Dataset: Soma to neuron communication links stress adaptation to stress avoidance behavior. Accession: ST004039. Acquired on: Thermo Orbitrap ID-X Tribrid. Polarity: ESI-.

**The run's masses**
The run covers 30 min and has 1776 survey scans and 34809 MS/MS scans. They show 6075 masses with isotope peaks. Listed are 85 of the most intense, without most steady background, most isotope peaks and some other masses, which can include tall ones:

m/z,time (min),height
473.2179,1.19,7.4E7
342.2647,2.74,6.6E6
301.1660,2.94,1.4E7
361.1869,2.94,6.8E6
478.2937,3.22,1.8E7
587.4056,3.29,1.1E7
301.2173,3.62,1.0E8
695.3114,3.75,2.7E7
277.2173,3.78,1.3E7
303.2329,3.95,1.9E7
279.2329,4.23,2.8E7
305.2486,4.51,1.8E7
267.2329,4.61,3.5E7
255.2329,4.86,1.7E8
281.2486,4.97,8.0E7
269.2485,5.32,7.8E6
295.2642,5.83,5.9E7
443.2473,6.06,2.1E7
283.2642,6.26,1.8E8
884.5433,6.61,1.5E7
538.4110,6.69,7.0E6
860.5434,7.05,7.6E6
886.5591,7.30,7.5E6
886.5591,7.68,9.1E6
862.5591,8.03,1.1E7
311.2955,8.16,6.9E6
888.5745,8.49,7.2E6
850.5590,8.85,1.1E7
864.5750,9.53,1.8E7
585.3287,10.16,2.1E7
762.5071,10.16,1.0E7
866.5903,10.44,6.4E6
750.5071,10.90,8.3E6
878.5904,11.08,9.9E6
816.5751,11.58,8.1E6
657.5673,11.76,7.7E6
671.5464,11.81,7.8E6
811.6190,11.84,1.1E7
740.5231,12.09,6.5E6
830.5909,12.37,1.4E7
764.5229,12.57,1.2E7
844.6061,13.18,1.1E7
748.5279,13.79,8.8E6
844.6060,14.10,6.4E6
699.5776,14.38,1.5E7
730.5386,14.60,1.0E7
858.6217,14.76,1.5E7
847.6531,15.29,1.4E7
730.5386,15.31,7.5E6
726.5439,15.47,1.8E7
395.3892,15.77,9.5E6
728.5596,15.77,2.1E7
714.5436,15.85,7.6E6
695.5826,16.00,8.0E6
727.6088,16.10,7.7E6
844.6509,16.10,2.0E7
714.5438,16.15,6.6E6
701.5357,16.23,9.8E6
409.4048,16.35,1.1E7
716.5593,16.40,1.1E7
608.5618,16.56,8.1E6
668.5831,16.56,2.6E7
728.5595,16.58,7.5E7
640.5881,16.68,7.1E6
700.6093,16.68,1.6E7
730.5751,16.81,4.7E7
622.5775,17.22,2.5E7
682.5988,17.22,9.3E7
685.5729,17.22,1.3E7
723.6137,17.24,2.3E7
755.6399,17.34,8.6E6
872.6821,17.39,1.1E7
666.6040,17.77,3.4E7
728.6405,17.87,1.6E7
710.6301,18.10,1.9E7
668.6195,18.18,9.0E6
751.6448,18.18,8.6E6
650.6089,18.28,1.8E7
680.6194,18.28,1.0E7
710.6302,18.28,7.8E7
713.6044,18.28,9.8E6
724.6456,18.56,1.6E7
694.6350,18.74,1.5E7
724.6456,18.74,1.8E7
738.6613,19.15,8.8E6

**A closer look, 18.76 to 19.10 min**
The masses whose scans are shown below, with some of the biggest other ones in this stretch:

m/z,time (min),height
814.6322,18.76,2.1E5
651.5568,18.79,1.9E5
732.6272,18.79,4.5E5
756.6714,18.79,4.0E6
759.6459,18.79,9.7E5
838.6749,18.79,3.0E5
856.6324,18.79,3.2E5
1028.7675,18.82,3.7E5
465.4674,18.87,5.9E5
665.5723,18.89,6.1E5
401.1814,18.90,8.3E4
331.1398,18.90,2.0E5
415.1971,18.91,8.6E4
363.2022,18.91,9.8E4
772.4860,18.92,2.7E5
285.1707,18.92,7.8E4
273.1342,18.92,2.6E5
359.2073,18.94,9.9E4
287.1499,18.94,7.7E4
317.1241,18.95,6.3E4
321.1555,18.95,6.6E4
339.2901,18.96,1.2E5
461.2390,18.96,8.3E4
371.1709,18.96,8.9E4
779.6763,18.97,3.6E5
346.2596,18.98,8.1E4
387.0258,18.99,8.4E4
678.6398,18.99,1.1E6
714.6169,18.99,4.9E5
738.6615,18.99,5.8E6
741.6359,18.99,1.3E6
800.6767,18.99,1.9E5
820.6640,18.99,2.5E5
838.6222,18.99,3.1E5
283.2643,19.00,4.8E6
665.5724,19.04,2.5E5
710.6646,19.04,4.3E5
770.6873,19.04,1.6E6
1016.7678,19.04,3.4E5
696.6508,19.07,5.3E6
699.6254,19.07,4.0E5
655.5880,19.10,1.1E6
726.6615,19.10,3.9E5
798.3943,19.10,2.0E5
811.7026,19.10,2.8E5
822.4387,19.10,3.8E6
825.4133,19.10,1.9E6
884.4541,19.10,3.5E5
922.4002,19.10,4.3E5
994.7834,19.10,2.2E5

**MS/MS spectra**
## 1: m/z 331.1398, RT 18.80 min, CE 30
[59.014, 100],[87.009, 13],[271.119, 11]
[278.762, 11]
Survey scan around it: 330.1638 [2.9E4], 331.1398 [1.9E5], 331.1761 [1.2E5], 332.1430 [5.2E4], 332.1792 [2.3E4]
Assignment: Composition C15H23O8-; not identified further.
Peak assignments:
59.014: C2H3O2-
87.009: C3H3O3-
271.119: C13H19O6- (C2H4O2 lost)

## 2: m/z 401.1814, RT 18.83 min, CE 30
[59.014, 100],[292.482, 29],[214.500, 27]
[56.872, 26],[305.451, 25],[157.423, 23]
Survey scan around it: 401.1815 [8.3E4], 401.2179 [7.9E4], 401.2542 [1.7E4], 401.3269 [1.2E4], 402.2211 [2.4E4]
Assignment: Composition C19H29O9-; not identified further. This scan alone may not settle the call. Some main peaks are unassigned, so the spectrum may be mixed. The spectrum may be mixed.

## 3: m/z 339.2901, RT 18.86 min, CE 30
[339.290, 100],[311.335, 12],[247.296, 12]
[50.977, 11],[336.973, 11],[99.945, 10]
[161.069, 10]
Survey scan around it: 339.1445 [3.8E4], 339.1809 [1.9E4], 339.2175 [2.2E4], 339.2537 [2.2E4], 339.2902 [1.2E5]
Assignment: Best ion formula, uncertain: C21H39O3-. The spectrum may be mixed.

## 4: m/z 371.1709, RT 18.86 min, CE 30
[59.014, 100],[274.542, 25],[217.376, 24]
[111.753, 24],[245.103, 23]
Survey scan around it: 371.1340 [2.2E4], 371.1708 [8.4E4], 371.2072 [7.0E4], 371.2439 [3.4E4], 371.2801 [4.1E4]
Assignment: Composition C18H27O8-; not identified further. This scan alone may not settle the call. The spectrum may be mixed.
Peak assignments:
59.014: C2H3O2-
245.103: C11H17O6- (C7H10O2 lost)

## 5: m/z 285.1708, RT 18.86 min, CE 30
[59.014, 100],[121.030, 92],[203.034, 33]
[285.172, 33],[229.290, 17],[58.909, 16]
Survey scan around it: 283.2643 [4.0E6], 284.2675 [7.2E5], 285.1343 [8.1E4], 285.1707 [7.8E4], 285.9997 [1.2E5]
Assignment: Best ion formula, uncertain: C15H25O5-. This scan alone may not settle the call. The spectrum may be mixed.
Peak assignments:
59.014: C2H3O2-
121.030: C7H5O2-
285.172: C15H25O5- precursor

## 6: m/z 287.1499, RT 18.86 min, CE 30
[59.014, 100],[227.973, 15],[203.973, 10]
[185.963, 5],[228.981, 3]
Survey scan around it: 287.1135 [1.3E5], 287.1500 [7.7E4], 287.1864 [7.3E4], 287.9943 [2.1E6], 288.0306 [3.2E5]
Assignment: Best ion formula, uncertain: C14H23O6-. The spectrum may be mixed.
Peak assignments:
59.014: C2H3O2-

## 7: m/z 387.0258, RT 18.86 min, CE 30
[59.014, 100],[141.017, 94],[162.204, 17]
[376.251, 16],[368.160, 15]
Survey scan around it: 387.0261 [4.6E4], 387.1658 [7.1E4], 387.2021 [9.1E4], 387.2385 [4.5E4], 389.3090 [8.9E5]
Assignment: Probably not a sample metabolite as such: salt cluster ion, C10H15O10Na4-. This scan alone may not settle the call. The spectrum may be mixed.

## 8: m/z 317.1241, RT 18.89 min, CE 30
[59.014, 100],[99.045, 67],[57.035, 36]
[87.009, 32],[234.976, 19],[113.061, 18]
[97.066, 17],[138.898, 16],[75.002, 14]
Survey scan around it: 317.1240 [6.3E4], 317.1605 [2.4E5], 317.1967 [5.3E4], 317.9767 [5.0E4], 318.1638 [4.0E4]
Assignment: Best ion formula, uncertain: C14H21O8-. The spectrum may be mixed.
Peak assignments:
57.035: C3H5O-
59.014: C2H3O2-
87.009: C3H3O3-
97.066: C6H9O-
99.045: C5H7O2-
113.061: C6H9O2-

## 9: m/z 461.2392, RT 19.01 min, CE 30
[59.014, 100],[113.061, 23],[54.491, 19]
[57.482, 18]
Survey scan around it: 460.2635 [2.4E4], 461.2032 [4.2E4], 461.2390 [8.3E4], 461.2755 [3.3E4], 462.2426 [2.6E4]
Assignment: Composition C22H37O10-; not identified further. The spectrum may be mixed.
Peak assignments:
59.014: C2H3O2-
113.061: C6H9O2-

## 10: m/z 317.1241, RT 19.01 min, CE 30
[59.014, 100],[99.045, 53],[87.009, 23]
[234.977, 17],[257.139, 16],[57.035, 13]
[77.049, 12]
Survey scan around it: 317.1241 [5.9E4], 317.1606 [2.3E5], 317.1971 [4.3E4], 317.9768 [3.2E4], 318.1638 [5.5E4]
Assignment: Composition C14H21O8-; not identified further. This scan alone may not settle the call. The spectrum may be mixed.
Peak assignments:
57.035: C3H5O-
59.014: C2H3O2-
87.009: C3H3O3-
99.045: C5H7O2-

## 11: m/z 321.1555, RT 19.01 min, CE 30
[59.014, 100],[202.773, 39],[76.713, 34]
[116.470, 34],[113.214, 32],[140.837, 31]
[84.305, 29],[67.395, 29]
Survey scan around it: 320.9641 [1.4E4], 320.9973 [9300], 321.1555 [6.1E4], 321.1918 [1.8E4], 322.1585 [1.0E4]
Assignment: Composition C14H25O8-; not identified further. This scan alone may not settle the call. Some main peaks are unassigned, so the spectrum may be mixed.

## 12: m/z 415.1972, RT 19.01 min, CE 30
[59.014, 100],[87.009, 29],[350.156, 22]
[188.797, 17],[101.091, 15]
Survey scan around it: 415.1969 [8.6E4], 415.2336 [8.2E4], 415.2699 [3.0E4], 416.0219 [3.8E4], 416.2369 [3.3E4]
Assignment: Composition C20H31O9-; not identified further. This scan alone may not settle the call. The spectrum may be mixed.
Peak assignments:
59.014: C2H3O2-
87.009: C3H3O3-

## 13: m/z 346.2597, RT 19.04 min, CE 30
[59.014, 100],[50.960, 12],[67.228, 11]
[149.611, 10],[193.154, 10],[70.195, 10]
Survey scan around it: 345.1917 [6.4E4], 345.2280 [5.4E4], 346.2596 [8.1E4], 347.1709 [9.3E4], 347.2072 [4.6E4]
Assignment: Composition C18H36NO5-; not identified further.
Peak assignments:
59.014: C2H3O2-

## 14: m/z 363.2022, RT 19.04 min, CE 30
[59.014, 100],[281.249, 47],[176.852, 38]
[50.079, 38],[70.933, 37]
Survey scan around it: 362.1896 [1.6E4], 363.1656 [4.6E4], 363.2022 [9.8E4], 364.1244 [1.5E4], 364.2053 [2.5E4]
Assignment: Composition C17H31O8-; not identified further. This scan alone may not settle the call. Some main peaks are unassigned, so the spectrum may be mixed.

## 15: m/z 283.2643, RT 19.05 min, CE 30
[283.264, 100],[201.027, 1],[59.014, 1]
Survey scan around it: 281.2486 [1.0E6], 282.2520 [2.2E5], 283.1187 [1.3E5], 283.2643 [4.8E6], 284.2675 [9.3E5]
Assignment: Composition C18H35O2-; not identified further.

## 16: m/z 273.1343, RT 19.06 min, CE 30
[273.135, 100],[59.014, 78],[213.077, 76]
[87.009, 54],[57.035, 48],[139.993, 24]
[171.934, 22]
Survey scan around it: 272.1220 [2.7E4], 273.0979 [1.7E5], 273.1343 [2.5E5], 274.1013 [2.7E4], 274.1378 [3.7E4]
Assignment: Composition C13H21O6-; not identified further.
Peak assignments:
57.035: C3H5O-
59.014: C2H3O2-
87.009: C3H3O3- (C10H18O3 lost)
213.077: C10H13O5- (C3H8O lost)
273.135: C13H21O6- precursor

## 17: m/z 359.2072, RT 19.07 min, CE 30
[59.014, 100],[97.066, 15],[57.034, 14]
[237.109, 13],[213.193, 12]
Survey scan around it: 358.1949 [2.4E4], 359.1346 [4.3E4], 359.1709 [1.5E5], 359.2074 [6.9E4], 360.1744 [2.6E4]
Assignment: Composition C18H31O7-; not identified further.
Peak assignments:
57.034: C3H5O-
59.014: C2H3O2-
97.066: C6H9O-

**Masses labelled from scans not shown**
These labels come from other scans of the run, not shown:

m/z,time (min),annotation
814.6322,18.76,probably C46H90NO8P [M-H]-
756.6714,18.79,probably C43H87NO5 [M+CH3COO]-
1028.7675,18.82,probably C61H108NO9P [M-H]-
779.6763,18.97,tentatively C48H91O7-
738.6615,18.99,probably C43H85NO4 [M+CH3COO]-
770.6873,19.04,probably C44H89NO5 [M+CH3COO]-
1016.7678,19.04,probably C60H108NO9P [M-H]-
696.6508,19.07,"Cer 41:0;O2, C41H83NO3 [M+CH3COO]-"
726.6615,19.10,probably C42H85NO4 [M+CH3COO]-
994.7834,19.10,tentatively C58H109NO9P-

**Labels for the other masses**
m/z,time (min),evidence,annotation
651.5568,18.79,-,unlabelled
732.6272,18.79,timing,probably [M+Cl]- of the molecule that gives 756.6714 (C43H87NO5)
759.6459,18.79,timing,probably [M+NO3]- of the molecule that gives 756.6714 (C43H87NO5)
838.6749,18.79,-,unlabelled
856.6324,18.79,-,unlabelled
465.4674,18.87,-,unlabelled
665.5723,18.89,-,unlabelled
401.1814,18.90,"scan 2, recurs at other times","probably C19H29O9- (the spectrum may be mixed) (perhaps background, or a peak's tail)"
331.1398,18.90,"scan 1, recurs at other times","C15H23O8- (perhaps background, or a peak's tail)"
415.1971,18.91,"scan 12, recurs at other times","probably C20H31O9- (the spectrum may be mixed) (perhaps background, or a peak's tail)"
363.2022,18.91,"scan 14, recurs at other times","probably C17H31O8- (the spectrum may be mixed) (perhaps background, or a peak's tail)"
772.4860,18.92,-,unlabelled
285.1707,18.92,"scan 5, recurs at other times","tentatively C15H25O5- (the spectrum may be mixed) (perhaps background, or a peak's tail)"
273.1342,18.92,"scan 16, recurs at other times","C13H21O6- (perhaps background, or a peak's tail)"
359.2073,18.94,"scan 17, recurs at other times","C18H31O7- (perhaps background, or a peak's tail)"
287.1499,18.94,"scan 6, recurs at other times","tentatively C14H23O6- (the spectrum may be mixed) (perhaps background, or a peak's tail)"
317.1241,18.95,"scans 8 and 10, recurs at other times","tentatively C14H21O8- (the spectrum may be mixed) (perhaps background, or a peak's tail)"
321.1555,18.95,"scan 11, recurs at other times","probably C14H25O8- (the spectrum may be mixed) (perhaps background, or a peak's tail)"
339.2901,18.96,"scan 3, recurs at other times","tentatively C21H39O3- (the spectrum may be mixed) (perhaps background, or a peak's tail)"
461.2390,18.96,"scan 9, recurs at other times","C22H37O10- (the spectrum may be mixed) (perhaps background, or a peak's tail)"
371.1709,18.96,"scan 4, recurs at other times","probably C18H27O8- (the spectrum may be mixed) (perhaps background, or a peak's tail)"
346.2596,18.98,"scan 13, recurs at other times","C18H36NO5- (perhaps background, or a peak's tail)"
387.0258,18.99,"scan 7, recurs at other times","probably a salt cluster ion (perhaps background, or a peak's tail)"
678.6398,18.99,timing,probably [M-H]- of the molecule that gives 738.6615 (C43H85NO4)
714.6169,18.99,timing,probably [M+Cl]- of the molecule that gives 738.6615 (C43H85NO4)
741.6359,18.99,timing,probably [M+NO3]- of the molecule that gives 738.6615 (C43H85NO4)
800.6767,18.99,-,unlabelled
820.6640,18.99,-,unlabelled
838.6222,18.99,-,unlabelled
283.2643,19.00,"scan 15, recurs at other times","probably C18H35O2- (perhaps background, or a peak's tail)"
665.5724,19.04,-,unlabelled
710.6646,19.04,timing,probably [M-H]- of the molecule that gives 770.6873 (C44H89NO5)
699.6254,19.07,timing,probably [M+NO3]- of the molecule that gives 696.6508 (Cer 41:0;O2)
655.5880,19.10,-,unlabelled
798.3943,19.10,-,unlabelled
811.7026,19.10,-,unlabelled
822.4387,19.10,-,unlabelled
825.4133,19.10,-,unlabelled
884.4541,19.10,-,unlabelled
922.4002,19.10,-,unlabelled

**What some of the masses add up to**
- At 18.79 min, 3 masses probably come from one molecule, C43H87NO5: 756.6714 [M+CH3COO]-, 732.6272 [M+Cl]- and 759.6459 [M+NO3]-.
- At 18.99 min, 4 masses probably come from one molecule, C43H85NO4: 738.6615 [M+CH3COO]-, 678.6398 [M-H]-, 714.6169 [M+Cl]- and 741.6359 [M+NO3]-.
- At 19.04 min, 2 masses probably come from one molecule, C44H89NO5: 770.6873 [M+CH3COO]- and 710.6646 [M-H]-.
- At 19.07 min, 2 masses probably come from one molecule, Cer 41:0;O2 (C41H83NO3): 696.6508 [M+CH3COO]- and 699.6254 [M+NO3]-.